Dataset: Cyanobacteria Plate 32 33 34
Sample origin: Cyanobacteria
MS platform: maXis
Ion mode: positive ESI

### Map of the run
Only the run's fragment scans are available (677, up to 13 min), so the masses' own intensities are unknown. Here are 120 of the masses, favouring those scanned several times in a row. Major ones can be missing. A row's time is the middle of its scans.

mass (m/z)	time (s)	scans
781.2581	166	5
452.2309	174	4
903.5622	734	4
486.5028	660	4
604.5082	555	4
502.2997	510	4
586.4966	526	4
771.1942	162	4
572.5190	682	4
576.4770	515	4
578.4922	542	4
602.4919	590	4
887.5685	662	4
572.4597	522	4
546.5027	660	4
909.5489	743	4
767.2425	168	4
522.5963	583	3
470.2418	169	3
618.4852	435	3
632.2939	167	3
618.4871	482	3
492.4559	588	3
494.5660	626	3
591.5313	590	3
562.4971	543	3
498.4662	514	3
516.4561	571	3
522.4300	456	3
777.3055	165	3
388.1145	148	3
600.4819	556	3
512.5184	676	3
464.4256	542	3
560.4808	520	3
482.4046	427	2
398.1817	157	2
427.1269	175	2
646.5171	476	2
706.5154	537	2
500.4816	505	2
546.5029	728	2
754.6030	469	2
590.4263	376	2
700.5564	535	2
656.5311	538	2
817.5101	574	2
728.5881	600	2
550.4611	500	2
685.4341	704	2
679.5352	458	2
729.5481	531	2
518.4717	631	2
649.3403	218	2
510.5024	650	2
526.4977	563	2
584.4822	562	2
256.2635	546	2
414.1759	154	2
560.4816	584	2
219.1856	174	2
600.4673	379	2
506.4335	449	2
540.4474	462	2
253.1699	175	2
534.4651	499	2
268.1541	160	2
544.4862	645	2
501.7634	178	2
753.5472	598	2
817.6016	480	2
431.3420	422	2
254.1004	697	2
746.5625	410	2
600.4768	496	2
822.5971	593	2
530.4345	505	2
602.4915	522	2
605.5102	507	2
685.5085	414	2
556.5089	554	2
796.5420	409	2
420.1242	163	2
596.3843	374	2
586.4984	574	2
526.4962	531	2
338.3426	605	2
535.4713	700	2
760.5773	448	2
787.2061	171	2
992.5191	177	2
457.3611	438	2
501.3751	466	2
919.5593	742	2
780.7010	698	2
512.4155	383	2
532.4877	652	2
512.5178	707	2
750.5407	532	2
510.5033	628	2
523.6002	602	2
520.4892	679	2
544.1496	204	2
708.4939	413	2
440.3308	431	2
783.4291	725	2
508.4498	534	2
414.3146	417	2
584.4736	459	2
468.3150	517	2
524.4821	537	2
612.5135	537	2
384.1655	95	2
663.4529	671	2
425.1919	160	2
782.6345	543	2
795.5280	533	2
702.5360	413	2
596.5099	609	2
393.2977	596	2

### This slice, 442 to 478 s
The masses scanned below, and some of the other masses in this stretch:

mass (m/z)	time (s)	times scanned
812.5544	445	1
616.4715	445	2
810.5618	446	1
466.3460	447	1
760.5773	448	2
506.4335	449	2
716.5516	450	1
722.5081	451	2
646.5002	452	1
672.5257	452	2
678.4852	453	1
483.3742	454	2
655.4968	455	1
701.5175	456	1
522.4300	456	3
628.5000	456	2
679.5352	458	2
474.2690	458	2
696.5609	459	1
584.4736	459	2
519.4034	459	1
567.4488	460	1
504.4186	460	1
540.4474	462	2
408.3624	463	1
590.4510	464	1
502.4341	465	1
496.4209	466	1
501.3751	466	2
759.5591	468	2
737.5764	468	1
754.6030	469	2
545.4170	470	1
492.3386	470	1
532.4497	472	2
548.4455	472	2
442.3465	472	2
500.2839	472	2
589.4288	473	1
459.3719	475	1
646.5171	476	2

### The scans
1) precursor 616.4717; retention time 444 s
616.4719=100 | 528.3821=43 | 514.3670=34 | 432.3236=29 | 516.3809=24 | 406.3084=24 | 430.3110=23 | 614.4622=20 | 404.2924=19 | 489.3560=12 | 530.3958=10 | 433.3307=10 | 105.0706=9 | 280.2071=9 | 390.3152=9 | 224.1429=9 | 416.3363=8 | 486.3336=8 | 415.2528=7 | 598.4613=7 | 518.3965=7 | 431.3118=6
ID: Mass differences fit H2O to 598.4613. Ranked ion formulas (unconfirmed): C41H62NO3+, score 0.65. Under C41H62NO3+: fragments: 598.4613 C41H60NO2+, 530.3958 C36H52NO2+, 528.3821 C36H50NO2+, 518.3965 C35H52NO2+, 516.3809 C35H50NO2+, 514.3670 C35H48NO2+, 486.3336 C33H44NO2+, 432.3236 C30H42NO+, 430.3110 C30H40NO+, 406.3084 C28H40NO+, 404.2924 C28H38NO+, 390.3152 C28H40N+, 280.2071 C20H26N+, 224.1429 C16H18N+, 105.0706 C8H9+. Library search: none.

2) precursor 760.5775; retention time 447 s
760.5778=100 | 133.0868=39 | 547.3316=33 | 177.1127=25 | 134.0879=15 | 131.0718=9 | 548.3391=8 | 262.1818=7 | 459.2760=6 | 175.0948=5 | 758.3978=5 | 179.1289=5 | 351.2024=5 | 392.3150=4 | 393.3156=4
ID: Best ion formula, uncertain: C38H82NO13+. (p = 0.87). Class: Organooxygen compounds.
Peak formulas, by exact mass:
  760.5778 precursor
  547.3316 C24H51O13+
  393.3156 C28H41O+
  392.3150 C24H42NO3+
  351.2024 C16H31O8+
  262.1818 C16H24NO2+
  179.1289 C8H19O4+
  177.1127 C8H17O4+
  133.0868 C6H13O3+

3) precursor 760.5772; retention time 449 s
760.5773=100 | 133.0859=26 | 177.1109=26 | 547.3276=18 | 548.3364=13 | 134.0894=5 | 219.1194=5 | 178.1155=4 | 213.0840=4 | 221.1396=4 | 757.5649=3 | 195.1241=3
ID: Ion C38H82NO13+, likely [M+NH4]+ of C38H78O13; structure open. (p = 0.84). Class: Organooxygen compounds.
Candidates for C38H78O13 [M+NH4]+, with the chance of each:
  CCCCCCCCCCCCCCOCCOCCOCCOCCOCCOCCOCCOCCOCCOCCOCCOCCO: 0.10
  something else: 0.90
Peak formulas, by exact mass:
  760.5773 precursor
  221.1396 C10H21O5+
  195.1241 C11H17NO2+•
  177.1109 C8H17O4+
  133.0859 C6H13O3+

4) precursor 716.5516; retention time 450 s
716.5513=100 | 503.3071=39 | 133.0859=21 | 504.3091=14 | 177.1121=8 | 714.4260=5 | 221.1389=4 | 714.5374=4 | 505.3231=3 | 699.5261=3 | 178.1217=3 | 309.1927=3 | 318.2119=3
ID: Best ion formula, uncertain: C36H78NO12+. (p = 0.55).
Candidates for C36H74O12 [M+NH4]+, with the chance of each:
  CCCCCCCCCCCCCCOCCOCCOCCOCCOCCOCCOCCOCCOCCOCCOCCO: 0.24
  something else: 0.76
Peak formulas, by exact mass:
  716.5513 precursor
  699.5261 C36H75O12+ loss of NH3
  503.3071 C22H47O12+
  221.1389 C10H21O5+
  178.1217 C11H16NO+
  177.1121 C8H17O4+
  133.0859 C6H13O3+

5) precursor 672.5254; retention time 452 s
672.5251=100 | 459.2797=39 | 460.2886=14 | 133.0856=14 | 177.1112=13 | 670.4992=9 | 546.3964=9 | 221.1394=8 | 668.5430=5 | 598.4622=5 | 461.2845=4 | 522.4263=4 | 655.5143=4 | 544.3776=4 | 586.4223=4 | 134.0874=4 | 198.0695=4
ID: Best ion formula, uncertain: C34H74NO11+. Another ion of the same compound would help confirm this. (p = 0.74).
Peak formulas, by exact mass:
  672.5251 precursor
  522.4263 C32H58O5+•
  459.2797 C20H43O11+
  221.1394 C10H21O5+
  177.1112 C8H17O4+
  133.0856 C6H13O3+

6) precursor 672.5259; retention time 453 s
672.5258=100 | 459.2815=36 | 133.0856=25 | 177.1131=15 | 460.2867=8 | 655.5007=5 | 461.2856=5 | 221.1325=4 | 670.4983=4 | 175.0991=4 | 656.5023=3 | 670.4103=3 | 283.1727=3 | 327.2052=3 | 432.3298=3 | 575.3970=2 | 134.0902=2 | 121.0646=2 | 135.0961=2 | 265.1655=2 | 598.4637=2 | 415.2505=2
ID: Best ion formula, uncertain: C34H74NO11+. (p = 0.53).
Peak formulas, by exact mass:
  672.5258 precursor
  655.5007 C34H71O11+ loss of NH3
  459.2815 C20H43O11+
  265.1655 C12H25O6+
  221.1325 C17H17+
  177.1131 C8H17O4+
  175.0991 C11H13NO+•
  133.0856 C6H13O3+
  121.0646 C8H9O+

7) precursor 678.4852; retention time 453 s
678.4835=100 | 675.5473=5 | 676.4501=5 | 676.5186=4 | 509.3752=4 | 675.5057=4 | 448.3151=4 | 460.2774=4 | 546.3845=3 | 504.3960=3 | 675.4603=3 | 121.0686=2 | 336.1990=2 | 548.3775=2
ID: Best ion formula, uncertain: C37H70NNaO6P+. A better scan would help confirm this.

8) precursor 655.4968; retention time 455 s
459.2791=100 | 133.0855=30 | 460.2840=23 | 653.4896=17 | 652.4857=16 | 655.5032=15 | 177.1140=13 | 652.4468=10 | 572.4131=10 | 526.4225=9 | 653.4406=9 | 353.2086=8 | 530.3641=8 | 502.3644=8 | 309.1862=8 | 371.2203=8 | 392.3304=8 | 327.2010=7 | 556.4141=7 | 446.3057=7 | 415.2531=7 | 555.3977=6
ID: Ion C34H71O11+, likely [M+H]+ of C34H70O11; structure open. (p = 0.84). Class: Organooxygen compounds. A better scan would help confirm this.
Candidates for C34H70O11 [M+H]+, with the chance of each:
  CCCCCCCCCCCCCCOCCOCCOCCOCCOCCOCCOCCOCCOCCOCCO: 0.12
  CCCCCCCCCCCCC(C)OCCOCCOCCOCCOCCOCCOCCOCCOCCOCCO (in silico): 0.04
  something else: 0.84
Peak formulas, by exact mass:
  655.5032 precursor
  459.2791 C20H43O11+
  415.2531 C18H39O10+
  327.2010 C14H31O8+
  309.1862 C21H25O2+
  133.0855 C6H13O3+

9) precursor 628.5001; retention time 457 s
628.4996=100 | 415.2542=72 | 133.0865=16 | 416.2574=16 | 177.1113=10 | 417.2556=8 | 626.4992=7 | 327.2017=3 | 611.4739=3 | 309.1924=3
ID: Ion C32H70NO10+, likely [M+NH4]+ of C32H66O10; structure open. (p = 0.88).
Candidates for C32H66O10 [M+NH4]+, with the chance of each:
  CCCCCCCCCCCCCCOCCOCCOCCOCCOCCOCCOCCOCCOCCO: 0.39
  CCCCCCCCCCCCC(C)OCCOCCOCCOCCOCCOCCOCCOCCOCCO (in silico): 0.04
  something else: 0.57
Peak formulas, by exact mass:
  628.4996 precursor
  611.4739 C32H67O10+ loss of NH3
  415.2542 C18H39O10+
  327.2017 C14H31O8+
  309.1924 C14H29O7+
  177.1113 C8H17O4+
  133.0865 C6H13O3+

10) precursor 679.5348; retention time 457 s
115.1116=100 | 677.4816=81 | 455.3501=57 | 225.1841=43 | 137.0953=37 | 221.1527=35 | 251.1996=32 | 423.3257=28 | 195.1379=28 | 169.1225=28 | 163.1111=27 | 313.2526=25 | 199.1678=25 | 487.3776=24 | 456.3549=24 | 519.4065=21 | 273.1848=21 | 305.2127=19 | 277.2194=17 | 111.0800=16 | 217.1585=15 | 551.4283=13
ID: Formula: undetermined. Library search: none.

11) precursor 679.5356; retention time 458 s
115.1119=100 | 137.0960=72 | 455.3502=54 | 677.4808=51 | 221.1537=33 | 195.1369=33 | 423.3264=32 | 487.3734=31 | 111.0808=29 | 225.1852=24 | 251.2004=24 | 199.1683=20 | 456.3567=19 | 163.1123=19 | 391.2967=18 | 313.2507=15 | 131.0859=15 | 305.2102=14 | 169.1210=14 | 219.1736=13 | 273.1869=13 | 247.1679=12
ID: Low-mass fragments fit 163.1123 C11H15O+, 131.0859 C10H11+, 111.0808 C7H11O+. Formula: undetermined. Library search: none.

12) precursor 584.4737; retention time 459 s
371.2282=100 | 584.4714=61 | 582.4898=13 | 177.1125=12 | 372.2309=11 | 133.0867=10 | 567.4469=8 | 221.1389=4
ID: Ion C30H66NO9+, likely [M+NH4]+ of C30H62O9; structure open. A better scan would help confirm this. (p = 0.76).
Candidates for C30H62O9 [M+NH4]+, with the chance of each:
  CCCCCCCCCCCCCCOCCOCCOCCOCCOCCOCCOCCOCCO: 0.31
  CCCCCCCCCCCCC(C)OCCOCCOCCOCCOCCOCCOCCOCCO (in silico): 0.03
  something else: 0.66
Peak formulas, by exact mass:
  584.4714 precursor
  567.4469 C30H63O9+ loss of NH3
  371.2282 C16H35O9+
  221.1389 C10H21O5+
  177.1125 C8H17O4+
  133.0867 C6H13O3+

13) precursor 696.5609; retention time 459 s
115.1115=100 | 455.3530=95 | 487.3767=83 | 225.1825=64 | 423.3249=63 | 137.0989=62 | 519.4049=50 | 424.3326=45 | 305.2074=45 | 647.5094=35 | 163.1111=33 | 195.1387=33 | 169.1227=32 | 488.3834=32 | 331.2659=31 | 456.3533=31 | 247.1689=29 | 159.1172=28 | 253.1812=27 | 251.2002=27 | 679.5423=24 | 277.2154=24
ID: Low-mass fragments fit 169.1227 C10H17O2+, 159.1172 C12H15+. Formula: undetermined. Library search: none.

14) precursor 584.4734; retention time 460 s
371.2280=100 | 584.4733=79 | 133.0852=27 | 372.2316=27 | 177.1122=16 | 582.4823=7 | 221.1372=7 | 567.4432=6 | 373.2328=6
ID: Ion C30H66NO9+, likely [M+NH4]+ of C30H62O9; structure open. A better scan would help confirm this. (p = 0.76).
Candidates for C30H62O9 [M+NH4]+, with the chance of each:
  CCCCCCCCCCCCCCOCCOCCOCCOCCOCCOCCOCCOCCO: 0.31
  CCCCCCCCCCCCC(C)OCCOCCOCCOCCOCCOCCOCCOCCO (in silico): 0.03
  something else: 0.66
Peak formulas, by exact mass:
  584.4733 precursor
  567.4432 C30H63O9+ loss of NH3
  371.2280 C16H35O9+
  221.1372 C10H21O5+
  177.1122 C8H17O4+
  133.0852 C6H13O3+

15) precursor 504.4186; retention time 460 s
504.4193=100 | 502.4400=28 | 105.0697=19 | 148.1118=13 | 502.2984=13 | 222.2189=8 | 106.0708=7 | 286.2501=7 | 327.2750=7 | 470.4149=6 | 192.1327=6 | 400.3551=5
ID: Low-mass fragments fit 148.1118 C10H14N+, 105.0697 C8H9+. Formula: undetermined. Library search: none.

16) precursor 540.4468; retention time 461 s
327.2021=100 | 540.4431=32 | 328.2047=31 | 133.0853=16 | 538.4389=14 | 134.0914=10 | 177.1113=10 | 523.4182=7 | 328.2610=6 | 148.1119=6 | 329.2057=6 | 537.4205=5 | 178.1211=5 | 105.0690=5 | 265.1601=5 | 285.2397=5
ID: Ion C28H62NO8+, likely [M+NH4]+ of C28H58O8; structure open. (p = 0.83).
Candidates for C28H58O8 [M+NH4]+, with the chance of each:
  CCCCCCCCCCCCCCOCCOCCOCCOCCOCCOCCOCCO: 0.10
  CCCCCCCCCCCCC(C)OCCOCCOCCOCCOCCOCCOCCO (in silico): 0.04
  something else: 0.86
Peak formulas, by exact mass:
  523.4182 C28H59O8+ loss of NH3
  327.2021 C14H31O8+
  105.0690 C8H9+

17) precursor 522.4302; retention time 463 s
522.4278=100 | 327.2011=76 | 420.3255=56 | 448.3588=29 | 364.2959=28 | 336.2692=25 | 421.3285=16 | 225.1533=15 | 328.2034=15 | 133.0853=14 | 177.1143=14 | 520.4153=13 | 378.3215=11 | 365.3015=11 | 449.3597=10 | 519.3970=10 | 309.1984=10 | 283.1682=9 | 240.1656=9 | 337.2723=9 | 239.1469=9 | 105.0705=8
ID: Low-mass fragments fit 105.0705 C8H9+. Formula: undetermined. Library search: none.

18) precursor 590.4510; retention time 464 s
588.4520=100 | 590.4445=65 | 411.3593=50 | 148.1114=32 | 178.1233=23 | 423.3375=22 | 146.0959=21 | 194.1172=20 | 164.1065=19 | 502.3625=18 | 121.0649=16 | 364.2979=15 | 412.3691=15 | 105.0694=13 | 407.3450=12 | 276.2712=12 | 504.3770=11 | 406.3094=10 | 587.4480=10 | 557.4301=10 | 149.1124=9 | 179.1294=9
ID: Low-mass fragments fit 148.1114 C10H14N+, 146.0959 C10H12N+, 105.0694 C8H9+. Formula: undetermined. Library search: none.

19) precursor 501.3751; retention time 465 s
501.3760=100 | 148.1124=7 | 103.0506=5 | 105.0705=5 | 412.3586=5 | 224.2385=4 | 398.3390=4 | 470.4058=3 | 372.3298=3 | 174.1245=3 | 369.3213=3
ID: The ion is C26H54NaO7+. Another ion of the same compound would help confirm this.

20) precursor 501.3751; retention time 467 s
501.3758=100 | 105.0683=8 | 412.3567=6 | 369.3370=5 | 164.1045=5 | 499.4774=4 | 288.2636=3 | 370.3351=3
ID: Ion C26H54NaO7+, likely [M+Na]+ of C26H54O7; structure open. Another ion of the same compound would help confirm this. (p = 0.83).
Peak formulas, by exact mass:
  501.3758 precursor
  369.3370 C23H45O3+

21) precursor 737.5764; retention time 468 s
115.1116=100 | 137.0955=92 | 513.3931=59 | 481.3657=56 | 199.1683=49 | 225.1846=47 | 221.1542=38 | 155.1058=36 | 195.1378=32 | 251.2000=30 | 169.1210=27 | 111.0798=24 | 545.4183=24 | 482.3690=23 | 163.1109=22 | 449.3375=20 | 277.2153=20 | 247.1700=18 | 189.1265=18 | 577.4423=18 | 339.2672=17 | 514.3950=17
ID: Formula: undetermined. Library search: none.

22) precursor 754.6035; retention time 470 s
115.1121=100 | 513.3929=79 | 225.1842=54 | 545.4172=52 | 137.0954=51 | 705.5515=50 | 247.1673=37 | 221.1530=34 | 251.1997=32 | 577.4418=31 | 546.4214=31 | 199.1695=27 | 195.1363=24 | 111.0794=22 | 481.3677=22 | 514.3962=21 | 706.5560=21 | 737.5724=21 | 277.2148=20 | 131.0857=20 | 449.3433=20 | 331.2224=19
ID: Mass differences fit NH3 to 737.5724. Low-mass fragments fit 131.0857 C10H11+, 115.1121 C7H15O+. Formula: undetermined. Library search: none.

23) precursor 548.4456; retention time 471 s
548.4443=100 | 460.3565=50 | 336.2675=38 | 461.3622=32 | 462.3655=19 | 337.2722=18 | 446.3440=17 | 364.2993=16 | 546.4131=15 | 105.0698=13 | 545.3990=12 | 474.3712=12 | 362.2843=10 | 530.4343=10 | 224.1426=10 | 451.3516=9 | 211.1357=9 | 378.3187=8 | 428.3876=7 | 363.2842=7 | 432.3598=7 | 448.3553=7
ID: Mass differences fit H2O to 530.4343. Ranked ion formulas (unconfirmed): C37H58NO2+, score 0.86. Under C37H58NO2+: fragments: 530.4343 C37H56NO+, 474.3712 C33H48NO+, 460.3565 C32H46NO+, 448.3553 C31H46NO+, 446.3440 C31H44NO+, 432.3598 C31H46N+, 428.3876 C29H50NO+, 364.2993 C26H38N+, 362.2843 C26H36N+, 336.2675 C24H34N+, 224.1426 C16H18N+, 105.0698 C8H9+. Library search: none.

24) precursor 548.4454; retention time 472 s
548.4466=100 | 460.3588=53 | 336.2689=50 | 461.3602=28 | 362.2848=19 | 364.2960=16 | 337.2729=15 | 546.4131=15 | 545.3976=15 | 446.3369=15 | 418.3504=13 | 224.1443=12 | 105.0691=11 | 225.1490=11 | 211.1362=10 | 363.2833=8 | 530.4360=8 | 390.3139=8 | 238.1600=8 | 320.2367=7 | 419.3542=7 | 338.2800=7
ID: Mass differences fit H2O to 530.4360. Low-mass fragments fit 105.0691 C8H9+. Formula: undetermined. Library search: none.

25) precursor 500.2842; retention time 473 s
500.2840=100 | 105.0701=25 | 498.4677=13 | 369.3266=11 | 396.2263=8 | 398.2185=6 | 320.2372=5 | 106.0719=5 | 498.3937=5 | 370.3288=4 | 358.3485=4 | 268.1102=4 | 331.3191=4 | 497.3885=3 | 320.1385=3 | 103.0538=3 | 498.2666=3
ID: Low-mass fragments fit 105.0701 C8H9+, 103.0538 C8H7+. Formula: undetermined. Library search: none.

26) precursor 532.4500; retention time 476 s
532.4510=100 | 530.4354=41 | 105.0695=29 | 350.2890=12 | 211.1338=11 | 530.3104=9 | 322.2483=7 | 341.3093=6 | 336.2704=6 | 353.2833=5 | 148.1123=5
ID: Low-mass fragments fit 148.1123 C10H14N+, 105.0695 C8H9+. Ranked ion formulas (unconfirmed): C30H63NO4P+, score 0.26. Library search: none.

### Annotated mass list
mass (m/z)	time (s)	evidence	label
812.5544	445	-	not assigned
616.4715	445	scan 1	not assigned
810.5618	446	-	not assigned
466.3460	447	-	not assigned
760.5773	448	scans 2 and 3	probably C38H78O13 [M+NH4]+, in a PEG-type series, so probably a contaminant
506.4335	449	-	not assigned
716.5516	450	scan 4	tentatively C36H78NO12+, in a PEG-type series, so probably a contaminant
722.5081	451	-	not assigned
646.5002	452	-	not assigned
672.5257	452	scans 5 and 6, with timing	probably [M+NH4]+ of the molecule that gives 655.4968 (C34H70O11)
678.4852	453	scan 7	tentatively C37H70NNaO6P+
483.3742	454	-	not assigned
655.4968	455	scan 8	probably C34H70O11 [M+H]+
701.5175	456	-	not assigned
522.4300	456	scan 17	not assigned
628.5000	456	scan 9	probably C32H66O10 [M+NH4]+, in a PEG-type series, so probably a contaminant
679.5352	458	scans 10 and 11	not assigned
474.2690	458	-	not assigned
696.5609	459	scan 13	not assigned
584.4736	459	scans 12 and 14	probably C30H62O9 [M+NH4]+, in a PEG-type series, so probably a contaminant
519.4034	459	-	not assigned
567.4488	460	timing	probably [M+H]+ of the molecule that gives 584.4736 (C30H62O9), in a PEG-type series, so probably a contaminant
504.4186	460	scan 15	not assigned
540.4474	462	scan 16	probably C28H58O8 [M+NH4]+, in a PEG-type series, so probably a contaminant
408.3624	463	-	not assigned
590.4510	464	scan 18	not assigned
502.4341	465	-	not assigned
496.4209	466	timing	probably [M+NH4]+ of the molecule that gives 501.3751 (C26H54O7)
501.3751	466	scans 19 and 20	probably C26H54O7 [M+Na]+
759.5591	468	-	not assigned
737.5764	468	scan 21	not assigned
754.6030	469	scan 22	not assigned
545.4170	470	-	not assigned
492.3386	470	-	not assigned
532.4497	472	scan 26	not assigned
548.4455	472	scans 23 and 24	not assigned
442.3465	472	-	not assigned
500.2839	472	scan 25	not assigned
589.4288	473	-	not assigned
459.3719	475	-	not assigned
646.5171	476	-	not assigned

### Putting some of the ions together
- At 455 s, 2 masses probably come from one molecule, C34H70O11: 655.4968 [M+H]+ and 672.5257 [M+NH4]+.
- At 459 s, 2 masses probably come from one molecule, C30H62O9, in a PEG-type series, so probably a contaminant: 584.4736 [M+NH4]+ and 567.4488 [M+H]+.
- At 466 s, 2 masses probably come from one molecule, C26H54O7: 501.3751 [M+Na]+ and 496.4209 [M+NH4]+.